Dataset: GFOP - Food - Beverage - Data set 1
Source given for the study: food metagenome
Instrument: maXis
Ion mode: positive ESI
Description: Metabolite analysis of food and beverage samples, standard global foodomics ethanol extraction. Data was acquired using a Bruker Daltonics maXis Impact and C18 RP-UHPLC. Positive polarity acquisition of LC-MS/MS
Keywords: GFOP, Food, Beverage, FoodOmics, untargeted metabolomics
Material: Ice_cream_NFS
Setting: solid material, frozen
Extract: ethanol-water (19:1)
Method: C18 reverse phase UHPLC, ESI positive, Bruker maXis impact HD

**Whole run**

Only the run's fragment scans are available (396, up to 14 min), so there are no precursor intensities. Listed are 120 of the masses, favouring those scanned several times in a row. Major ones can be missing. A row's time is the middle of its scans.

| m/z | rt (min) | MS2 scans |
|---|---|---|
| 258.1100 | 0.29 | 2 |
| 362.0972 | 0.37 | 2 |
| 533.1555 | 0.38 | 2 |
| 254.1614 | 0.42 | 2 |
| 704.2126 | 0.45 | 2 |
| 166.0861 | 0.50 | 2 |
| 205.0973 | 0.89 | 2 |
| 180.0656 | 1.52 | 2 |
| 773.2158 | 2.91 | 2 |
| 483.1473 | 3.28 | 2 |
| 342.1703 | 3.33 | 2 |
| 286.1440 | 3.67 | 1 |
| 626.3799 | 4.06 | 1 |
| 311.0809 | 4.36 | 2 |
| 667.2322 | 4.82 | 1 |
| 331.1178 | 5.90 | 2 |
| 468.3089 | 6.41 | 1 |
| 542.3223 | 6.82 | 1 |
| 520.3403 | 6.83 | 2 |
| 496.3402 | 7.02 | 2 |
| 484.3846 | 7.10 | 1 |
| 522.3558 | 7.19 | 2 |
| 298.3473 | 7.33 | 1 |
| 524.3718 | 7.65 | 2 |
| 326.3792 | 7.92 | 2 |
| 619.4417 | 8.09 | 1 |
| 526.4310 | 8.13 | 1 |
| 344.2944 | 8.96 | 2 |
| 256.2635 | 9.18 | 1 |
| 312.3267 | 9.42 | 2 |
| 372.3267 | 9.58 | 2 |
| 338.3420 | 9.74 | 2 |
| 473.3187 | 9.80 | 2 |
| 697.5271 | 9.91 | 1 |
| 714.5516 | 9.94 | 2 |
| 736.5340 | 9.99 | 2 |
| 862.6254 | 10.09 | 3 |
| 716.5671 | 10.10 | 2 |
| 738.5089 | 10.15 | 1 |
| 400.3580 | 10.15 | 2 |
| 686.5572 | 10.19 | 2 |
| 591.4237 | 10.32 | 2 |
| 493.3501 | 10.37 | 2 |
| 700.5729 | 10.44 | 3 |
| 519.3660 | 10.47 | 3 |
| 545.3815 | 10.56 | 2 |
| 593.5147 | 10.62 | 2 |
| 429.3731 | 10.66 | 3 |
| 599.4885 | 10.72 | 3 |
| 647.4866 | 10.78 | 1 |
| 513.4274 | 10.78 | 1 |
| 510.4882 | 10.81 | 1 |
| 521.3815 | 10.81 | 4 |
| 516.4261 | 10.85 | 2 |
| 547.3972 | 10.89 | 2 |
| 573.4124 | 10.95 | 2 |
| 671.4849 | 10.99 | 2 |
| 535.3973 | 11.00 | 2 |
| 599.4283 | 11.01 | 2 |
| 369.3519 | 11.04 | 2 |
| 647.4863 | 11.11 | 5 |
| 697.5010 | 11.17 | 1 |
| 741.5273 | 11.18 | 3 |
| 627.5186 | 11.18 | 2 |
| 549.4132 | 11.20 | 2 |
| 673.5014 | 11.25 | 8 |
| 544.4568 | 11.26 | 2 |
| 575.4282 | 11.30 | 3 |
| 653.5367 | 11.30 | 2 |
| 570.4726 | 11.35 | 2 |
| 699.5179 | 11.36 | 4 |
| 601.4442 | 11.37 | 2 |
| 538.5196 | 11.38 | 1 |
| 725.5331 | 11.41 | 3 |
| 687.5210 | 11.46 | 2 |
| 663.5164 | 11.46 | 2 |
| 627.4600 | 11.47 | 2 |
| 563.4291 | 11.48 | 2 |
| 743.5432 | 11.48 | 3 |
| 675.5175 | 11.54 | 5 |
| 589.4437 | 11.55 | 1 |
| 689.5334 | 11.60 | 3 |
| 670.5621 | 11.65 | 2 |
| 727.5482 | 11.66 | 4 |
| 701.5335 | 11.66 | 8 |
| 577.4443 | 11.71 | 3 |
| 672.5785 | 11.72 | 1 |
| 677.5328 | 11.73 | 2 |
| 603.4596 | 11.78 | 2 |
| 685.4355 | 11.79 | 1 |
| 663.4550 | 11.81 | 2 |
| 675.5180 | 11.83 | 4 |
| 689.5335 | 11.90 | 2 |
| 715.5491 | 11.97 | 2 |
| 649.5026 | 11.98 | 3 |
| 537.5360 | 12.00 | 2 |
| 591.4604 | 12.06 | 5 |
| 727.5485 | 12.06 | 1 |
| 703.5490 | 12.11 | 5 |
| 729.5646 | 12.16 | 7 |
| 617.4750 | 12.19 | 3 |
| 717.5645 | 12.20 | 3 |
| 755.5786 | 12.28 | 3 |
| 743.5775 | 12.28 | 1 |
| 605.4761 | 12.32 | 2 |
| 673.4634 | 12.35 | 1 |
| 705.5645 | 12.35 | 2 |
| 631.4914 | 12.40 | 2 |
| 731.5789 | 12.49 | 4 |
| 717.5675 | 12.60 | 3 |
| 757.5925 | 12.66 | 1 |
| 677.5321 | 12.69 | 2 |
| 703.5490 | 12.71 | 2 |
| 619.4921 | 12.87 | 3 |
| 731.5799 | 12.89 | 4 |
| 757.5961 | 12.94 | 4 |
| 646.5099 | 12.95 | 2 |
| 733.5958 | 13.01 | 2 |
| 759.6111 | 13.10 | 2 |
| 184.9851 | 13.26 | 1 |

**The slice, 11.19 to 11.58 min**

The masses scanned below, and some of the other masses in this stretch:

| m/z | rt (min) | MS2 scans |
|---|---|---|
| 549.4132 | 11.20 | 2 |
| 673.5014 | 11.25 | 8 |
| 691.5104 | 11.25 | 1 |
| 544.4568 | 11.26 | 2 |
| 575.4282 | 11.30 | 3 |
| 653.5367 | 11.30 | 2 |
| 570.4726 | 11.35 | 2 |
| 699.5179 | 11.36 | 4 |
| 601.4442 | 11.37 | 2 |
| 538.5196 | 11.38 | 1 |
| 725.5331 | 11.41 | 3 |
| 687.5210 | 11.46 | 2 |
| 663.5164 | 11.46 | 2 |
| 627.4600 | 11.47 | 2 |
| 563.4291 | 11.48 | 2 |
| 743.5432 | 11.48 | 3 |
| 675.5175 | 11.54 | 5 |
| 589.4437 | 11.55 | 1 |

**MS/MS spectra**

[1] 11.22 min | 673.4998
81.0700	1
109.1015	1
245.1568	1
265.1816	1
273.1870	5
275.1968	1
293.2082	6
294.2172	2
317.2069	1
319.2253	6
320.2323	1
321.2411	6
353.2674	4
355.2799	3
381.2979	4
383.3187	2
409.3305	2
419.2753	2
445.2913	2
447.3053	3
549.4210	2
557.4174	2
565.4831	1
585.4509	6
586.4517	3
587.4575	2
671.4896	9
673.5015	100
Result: Best ion formula, uncertain: C39H70NaO7+. A better scan would help confirm this. (p = 0.70).
Fragment ions:
81.0700 C6H9+
109.1015 C8H13+
275.1968 C16H28NaO2+
293.2082 C16H30NaO3+
381.2979 C21H42NaO4+
409.3305 C25H45O4+
419.2753 C23H40NaO5+
445.2913 C25H42NaO5+
557.4174 C33H58NaO5+
565.4831 C35H65O5+
673.5015 C39H70NaO7+ precursor

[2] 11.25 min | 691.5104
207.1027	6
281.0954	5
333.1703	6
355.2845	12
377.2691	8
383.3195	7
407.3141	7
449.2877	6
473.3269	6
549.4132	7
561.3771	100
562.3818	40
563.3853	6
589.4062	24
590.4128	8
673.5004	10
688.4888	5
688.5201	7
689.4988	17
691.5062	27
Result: Mass differences fit H2O to 673.5004. Tentative formulas, best first: C39H72NaO8+ 0.46. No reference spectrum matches.

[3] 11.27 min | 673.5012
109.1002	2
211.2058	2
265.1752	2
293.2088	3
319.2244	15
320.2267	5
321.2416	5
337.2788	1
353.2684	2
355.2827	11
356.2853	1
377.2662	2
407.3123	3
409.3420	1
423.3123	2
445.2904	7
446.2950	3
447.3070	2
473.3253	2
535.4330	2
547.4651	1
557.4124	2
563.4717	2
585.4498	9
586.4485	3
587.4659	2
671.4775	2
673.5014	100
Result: Best ion formula, uncertain: C39H70NaO7+.
Fragment ions:
109.1002 C8H13+
211.2058 C14H27O+
293.2088 C16H30NaO3+
319.2244 C18H32NaO3+
321.2416 C20H33O3+
353.2684 C21H37O4+
377.2662 C21H38NaO4+
407.3123 C23H44NaO4+
445.2904 C25H42NaO5+
447.3070 C25H44NaO5+
473.3253 C27H46NaO5+
535.4330 C31H60NaO5+
673.5014 C39H70NaO7+ precursor

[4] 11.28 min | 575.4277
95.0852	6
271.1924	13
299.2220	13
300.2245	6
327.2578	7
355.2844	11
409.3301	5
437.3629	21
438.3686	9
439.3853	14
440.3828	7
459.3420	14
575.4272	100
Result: Best ion formula, uncertain: C33H60NaO6+.
Fragment ions:
95.0852 C7H11+
299.2220 C17H31O4+
355.2844 C21H39O4+
437.3629 C27H49O4+
575.4272 C33H60NaO6+ precursor

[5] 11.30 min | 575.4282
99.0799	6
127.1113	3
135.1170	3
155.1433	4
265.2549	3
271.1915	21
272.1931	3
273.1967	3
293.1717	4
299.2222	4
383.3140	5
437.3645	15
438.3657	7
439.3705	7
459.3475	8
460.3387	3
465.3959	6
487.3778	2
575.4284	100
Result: The ion is C33H60NaO6+.

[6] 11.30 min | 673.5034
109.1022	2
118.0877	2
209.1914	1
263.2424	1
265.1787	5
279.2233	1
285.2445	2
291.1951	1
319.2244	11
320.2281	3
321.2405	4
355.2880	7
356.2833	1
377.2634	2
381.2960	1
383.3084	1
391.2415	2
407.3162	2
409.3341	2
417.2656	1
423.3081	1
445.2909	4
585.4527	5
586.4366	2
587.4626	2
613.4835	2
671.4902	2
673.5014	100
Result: Best ion formula, uncertain: C39H70NaO7+.
Fragment ions:
265.1787 C16H25O3+
291.1951 C18H27O3+
319.2244 C18H32NaO3+
321.2405 C18H34NaO3+
381.2960 C21H42NaO4+
407.3162 C25H43O4+
423.3081 C23H44NaO5+
445.2909 C25H42NaO5+
585.4527 C37H61O5+
587.4626 C35H64NaO5+ loss of C4H6O2
613.4835 C39H65O5+
673.5014 C39H70NaO7+ precursor

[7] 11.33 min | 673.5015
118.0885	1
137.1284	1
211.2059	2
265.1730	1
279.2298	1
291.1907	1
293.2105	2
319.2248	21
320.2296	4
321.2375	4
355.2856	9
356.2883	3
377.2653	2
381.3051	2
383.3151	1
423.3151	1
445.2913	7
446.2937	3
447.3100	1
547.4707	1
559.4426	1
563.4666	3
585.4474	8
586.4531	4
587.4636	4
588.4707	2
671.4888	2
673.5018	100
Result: Best ion formula, uncertain: C39H70NaO7+.
Fragment ions:
211.2059 C14H27O+
279.2298 C16H32NaO2+
293.2105 C18H29O3+
319.2248 C18H32NaO3+
355.2856 C21H39O4+
377.2653 C21H38NaO4+
383.3151 C23H43O4+
445.2913 C25H42NaO5+
447.3100 C27H43O5+
585.4474 C35H62NaO5+ loss of C4H8O2
587.4636 C35H64NaO5+ loss of C4H6O2
673.5018 C39H70NaO7+ precursor

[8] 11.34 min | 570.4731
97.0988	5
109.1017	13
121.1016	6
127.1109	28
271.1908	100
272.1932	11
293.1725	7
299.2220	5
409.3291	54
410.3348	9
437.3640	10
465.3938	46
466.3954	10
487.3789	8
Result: triacylglycerol; TG 30:1; C33H60O6; [M+NH4]+.
Fragment ions:
109.1017 C8H13+
121.1016 C9H13+
127.1109 C8H15O+
271.1908 C15H27O4+
299.2220 C17H31O4+
437.3640 C27H49O4+
465.3938 C29H53O4+

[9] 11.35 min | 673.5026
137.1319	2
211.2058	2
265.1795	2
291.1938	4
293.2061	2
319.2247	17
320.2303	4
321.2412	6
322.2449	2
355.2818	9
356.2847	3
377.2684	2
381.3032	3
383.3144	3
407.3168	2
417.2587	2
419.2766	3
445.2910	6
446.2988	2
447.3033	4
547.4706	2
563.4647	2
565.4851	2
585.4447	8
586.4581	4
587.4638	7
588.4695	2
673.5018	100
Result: Best ion formula, uncertain: C39H70NaO7+.
Fragment ions:
137.1319 C10H17+
211.2058 C14H27O+
265.1795 C16H25O3+
291.1938 C16H28NaO3+
319.2247 C18H32NaO3+
355.2818 C19H40NaO4+
377.2684 C23H37O4+
407.3168 C25H43O4+
419.2766 C23H40NaO5+
445.2910 C25H42NaO5+
446.2988 C25H43NaO5+•
587.4638 C35H64NaO5+ loss of C4H6O2
673.5018 C39H70NaO7+ precursor

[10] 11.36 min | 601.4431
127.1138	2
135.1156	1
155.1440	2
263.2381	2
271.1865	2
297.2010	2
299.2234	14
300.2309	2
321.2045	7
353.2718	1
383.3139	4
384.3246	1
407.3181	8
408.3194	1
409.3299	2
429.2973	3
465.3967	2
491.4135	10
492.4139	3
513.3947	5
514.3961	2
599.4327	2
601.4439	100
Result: The ion is C35H62NaO6+. A better scan would help confirm this.

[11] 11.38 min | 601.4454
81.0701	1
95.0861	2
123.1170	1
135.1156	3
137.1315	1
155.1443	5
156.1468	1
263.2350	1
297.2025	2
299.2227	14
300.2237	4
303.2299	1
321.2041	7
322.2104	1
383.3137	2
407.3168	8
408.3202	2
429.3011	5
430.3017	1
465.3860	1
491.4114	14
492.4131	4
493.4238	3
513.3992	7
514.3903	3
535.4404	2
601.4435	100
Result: Best ion formula, uncertain: C35H62NaO6+.

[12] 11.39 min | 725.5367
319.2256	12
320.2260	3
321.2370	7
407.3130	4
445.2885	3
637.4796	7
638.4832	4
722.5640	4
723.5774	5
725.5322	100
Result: Best ion formula, uncertain: C43H74NaO7+. A better scan would help confirm this.

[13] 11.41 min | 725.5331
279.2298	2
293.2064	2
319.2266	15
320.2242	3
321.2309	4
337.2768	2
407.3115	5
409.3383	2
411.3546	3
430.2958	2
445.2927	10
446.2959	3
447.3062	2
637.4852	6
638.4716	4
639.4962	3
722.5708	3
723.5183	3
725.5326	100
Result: Best ion formula, uncertain: C43H74NaO7+. A better scan would help confirm this. (p = 0.72).
Fragment ions:
279.2298 C16H32NaO2+
319.2266 C20H31O3+
407.3115 C23H44NaO4+
447.3062 C25H44NaO5+
725.5326 C43H74NaO7+ precursor

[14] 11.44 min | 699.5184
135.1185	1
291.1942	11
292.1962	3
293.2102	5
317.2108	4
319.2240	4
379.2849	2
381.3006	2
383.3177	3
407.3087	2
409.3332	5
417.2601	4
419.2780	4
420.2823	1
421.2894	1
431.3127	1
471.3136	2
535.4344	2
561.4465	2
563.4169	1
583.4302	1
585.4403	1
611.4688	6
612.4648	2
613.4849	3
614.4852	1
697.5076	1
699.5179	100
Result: Formula: undetermined. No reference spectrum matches.

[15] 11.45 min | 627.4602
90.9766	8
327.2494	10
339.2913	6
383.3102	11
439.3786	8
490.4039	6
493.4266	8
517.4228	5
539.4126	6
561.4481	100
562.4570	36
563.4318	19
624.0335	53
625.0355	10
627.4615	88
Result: Likely formula C37H64O6 ([M+Na]+, ion C37H64NaO6+). (p = 0.89). Class: Glycerolipids. A better scan would help confirm this.
Fragment ions:
327.2494 C17H36NaO4+
439.3786 C27H51O4+
493.4266 C31H57O4+
561.4481 C33H62NaO5+ loss of C4H2O
563.4318 C34H59O6+ loss of C3H5Na
627.4615 C37H64NaO6+ precursor

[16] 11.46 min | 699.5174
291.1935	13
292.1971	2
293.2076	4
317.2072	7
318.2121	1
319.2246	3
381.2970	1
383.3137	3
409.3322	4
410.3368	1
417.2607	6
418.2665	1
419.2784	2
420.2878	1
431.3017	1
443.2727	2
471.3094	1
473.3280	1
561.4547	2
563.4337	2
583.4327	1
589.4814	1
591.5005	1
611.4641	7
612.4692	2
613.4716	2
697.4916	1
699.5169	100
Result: Formula: undetermined. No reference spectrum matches.

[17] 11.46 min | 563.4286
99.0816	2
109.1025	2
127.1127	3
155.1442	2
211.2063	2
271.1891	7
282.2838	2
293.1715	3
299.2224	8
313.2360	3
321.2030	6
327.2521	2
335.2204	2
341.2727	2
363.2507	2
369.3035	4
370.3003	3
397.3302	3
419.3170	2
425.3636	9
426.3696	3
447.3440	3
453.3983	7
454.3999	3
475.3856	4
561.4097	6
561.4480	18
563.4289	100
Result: The ion is C32H60NaO6+. (p = 0.99). Class: Glycerolipids.
Fragment ions:
127.1127 C8H15O+
211.2063 C14H27O+
271.1891 C15H27O4+
293.1715 C15H26NaO4+
299.2224 C17H31O4+
321.2030 C17H30NaO4+
327.2521 C19H35O4+
335.2204 C18H32NaO4+
363.2507 C20H36NaO4+
425.3636 C26H49O4+
447.3440 C26H48NaO4+
563.4289 C32H60NaO6+ precursor

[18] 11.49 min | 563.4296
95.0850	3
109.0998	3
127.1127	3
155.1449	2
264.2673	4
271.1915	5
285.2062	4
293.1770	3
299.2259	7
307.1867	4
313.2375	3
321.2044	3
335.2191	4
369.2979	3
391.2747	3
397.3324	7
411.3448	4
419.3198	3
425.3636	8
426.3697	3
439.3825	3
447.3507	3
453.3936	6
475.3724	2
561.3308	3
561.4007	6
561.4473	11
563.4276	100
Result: The ion is C32H60NaO6+. A better scan would help confirm this.

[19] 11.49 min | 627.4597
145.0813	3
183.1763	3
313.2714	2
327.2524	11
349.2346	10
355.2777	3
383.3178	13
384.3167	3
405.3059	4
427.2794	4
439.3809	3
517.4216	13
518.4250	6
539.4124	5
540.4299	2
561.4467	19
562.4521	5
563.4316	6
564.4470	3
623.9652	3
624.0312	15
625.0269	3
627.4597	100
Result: The ion is C37H64NaO6+. A better scan would help confirm this.

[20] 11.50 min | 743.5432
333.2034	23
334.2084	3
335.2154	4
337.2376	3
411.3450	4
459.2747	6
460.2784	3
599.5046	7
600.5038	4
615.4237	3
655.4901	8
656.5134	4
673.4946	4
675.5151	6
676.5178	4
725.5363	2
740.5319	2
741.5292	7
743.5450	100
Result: Best ion formula, uncertain: C41H77NO8P+. What was isolated is the M+1 isotope of that ion.

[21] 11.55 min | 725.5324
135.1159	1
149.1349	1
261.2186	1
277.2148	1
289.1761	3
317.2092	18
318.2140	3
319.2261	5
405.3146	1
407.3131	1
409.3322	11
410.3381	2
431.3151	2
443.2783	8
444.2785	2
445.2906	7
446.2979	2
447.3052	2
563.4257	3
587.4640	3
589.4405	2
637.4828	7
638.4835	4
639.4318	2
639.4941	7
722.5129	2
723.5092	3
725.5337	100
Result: Likely formula C43H74O7 ([M+Na]+, ion C43H74NaO7+). (p = 0.72).
Fragment ions:
135.1159 C10H15+
261.2186 C16H30NaO+
277.2148 C16H30NaO2+
289.1761 C16H26NaO3+
317.2092 C18H30NaO3+
319.2261 C20H31O3+
407.3131 C23H44NaO4+
409.3322 C25H45O4+
431.3151 C27H43O4+
445.2906 C25H42NaO5+
563.4257 C32H60NaO6+
587.4640 C35H64NaO5+
637.4828 C41H65O5+
639.4941 C39H68NaO5+ loss of C4H6O2
725.5337 C43H74NaO7+ precursor

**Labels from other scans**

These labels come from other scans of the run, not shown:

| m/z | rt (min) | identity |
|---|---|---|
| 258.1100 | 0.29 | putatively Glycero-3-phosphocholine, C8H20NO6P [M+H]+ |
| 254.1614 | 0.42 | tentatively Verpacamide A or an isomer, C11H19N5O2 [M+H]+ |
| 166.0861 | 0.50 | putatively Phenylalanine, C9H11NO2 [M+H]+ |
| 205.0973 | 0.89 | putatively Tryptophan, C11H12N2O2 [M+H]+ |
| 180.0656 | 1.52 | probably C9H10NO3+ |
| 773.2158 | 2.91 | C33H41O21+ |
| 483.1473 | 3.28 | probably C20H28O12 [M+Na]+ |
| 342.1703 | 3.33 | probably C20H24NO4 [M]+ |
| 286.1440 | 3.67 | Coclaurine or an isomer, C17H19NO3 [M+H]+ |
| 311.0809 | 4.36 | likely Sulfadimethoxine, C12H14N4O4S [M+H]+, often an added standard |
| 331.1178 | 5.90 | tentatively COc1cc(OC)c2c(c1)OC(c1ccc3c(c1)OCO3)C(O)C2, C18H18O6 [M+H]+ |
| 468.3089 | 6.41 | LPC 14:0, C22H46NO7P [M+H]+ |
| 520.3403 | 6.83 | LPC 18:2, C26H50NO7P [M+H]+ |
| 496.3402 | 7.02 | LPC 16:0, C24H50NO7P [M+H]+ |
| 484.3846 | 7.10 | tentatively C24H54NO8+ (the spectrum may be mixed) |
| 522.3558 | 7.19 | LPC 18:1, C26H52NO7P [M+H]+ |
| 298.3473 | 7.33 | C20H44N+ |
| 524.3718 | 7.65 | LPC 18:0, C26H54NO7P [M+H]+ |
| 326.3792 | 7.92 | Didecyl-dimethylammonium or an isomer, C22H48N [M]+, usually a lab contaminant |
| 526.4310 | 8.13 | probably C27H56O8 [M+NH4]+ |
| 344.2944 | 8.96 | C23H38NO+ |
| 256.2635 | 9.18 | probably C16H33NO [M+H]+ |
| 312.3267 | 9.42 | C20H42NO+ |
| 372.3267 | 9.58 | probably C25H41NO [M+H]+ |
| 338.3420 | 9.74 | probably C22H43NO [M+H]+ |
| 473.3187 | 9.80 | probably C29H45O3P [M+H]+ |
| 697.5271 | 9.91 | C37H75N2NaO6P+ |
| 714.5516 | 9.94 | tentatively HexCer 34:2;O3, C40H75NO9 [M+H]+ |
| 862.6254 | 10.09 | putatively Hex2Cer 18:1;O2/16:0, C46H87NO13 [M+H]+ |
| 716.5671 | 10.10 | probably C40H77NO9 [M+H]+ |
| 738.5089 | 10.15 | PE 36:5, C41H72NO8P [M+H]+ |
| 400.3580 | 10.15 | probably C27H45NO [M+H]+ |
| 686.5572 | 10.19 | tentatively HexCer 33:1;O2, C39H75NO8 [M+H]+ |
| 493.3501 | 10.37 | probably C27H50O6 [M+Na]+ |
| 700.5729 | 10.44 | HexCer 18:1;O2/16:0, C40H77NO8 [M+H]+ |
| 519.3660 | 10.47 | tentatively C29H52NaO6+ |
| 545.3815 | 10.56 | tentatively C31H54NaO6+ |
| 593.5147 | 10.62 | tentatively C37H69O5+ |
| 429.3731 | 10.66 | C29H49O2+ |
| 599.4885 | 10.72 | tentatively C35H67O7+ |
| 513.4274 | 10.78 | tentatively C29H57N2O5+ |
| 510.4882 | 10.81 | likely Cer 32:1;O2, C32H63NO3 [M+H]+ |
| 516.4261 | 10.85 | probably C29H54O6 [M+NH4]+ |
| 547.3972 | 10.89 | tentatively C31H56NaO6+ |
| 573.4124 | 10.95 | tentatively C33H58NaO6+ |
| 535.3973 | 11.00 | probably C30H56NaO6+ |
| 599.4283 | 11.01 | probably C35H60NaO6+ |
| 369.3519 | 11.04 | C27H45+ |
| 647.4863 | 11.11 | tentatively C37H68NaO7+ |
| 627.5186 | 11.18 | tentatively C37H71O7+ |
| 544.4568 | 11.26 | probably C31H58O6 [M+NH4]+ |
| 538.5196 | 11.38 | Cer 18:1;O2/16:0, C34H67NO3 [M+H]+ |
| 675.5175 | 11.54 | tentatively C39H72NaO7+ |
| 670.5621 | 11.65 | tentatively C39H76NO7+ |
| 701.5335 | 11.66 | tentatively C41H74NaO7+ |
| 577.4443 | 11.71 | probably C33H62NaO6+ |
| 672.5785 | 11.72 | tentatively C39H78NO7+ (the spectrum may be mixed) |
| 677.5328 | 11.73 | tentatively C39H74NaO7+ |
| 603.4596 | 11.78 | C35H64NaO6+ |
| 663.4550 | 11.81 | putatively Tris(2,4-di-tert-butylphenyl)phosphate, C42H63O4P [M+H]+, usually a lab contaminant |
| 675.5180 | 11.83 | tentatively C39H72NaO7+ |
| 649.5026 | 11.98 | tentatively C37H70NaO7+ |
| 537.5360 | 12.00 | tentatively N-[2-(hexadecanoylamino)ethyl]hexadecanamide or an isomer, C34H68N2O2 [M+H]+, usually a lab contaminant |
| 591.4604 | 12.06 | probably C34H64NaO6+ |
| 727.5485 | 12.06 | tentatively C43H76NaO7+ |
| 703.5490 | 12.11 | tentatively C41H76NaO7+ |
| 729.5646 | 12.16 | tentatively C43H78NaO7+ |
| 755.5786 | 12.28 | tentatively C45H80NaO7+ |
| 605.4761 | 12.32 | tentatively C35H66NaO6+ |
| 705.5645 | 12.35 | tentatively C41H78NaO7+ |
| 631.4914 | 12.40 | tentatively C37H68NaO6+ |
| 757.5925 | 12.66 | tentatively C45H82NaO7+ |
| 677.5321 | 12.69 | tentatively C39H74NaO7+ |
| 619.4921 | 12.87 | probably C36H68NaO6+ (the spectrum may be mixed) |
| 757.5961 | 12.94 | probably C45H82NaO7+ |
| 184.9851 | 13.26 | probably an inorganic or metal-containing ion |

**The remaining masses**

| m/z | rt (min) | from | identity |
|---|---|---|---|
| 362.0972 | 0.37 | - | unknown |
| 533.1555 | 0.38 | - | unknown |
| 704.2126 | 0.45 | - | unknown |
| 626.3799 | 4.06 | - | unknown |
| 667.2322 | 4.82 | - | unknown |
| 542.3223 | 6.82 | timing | probably [M+Na]+ of the molecule that gives 520.3403 (LPC 18:2) |
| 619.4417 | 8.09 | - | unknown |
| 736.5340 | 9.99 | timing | probably [M+Na]+ of the molecule that gives 714.5516 (tentatively HexCer 34:2;O3) |
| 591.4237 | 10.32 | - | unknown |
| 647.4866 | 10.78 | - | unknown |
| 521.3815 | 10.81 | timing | probably [M+Na]+ of the molecule that gives 516.4261 (C29H54O6) |
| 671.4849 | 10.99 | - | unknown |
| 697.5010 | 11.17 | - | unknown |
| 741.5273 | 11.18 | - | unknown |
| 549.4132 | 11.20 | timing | probably [M+Na]+ of the molecule that gives 544.4568 (C31H58O6) |
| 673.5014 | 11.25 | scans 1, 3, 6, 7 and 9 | tentatively C39H70NaO7+ |
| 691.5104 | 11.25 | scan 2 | unknown |
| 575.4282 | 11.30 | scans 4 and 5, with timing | probably [M+Na]+ of the molecule that gives 570.4726 (TG 30:1) |
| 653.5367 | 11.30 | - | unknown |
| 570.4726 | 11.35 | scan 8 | TG 30:1, C33H60O6 [M+NH4]+ |
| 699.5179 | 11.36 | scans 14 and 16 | unknown |
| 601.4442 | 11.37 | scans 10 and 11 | probably C35H62NaO6+ |
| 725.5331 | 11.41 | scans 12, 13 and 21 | probably C43H74O7 [M+Na]+ |
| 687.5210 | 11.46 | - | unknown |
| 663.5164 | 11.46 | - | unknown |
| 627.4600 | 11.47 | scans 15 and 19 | probably C37H64O6 [M+Na]+ |
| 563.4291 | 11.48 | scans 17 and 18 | C32H60NaO6+ |
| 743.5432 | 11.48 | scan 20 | perhaps an isotope peak of C41H77NO8P+ |
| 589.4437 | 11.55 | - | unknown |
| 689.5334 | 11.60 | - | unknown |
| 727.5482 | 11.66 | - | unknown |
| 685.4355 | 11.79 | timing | probably [M+Na]+ of the molecule that gives 663.4550 (putatively Tris(2,4-di-tert-butylphenyl)phosphate), usually a lab contaminant |
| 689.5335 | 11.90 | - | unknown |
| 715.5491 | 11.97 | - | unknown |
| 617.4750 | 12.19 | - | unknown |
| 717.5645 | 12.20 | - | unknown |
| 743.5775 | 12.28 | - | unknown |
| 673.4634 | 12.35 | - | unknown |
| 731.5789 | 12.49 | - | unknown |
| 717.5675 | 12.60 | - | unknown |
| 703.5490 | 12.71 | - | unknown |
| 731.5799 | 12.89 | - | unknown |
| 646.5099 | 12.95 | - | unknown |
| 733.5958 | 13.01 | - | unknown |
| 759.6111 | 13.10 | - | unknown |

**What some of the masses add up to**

- At 6.83 min, 2 masses probably come from one molecule, LPC 18:2 (C26H50NO7P): 520.3403 [M+H]+ and 542.3223 [M+Na]+.
- At 9.94 min, 2 masses probably come from one molecule, tentatively HexCer 34:2;O3 (C40H75NO9): 714.5516 [M+H]+ and 736.5340 [M+Na]+.
- At 10.85 min, 2 masses probably come from one molecule, C29H54O6: 516.4261 [M+NH4]+ and 521.3815 [M+Na]+.
- At 11.26 min, 2 masses probably come from one molecule, C31H58O6: 544.4568 [M+NH4]+ and 549.4132 [M+Na]+.
- At 11.35 min, 2 masses probably come from one molecule, TG 30:1 (C33H60O6): 570.4726 [M+NH4]+ and 575.4282 [M+Na]+.
- At 11.81 min, 2 masses probably come from one molecule, putatively Tris(2,4-di-tert-butylphenyl)phosphate (C42H63O4P), usually a lab contaminant: 663.4550 [M+H]+ and 685.4355 [M+Na]+.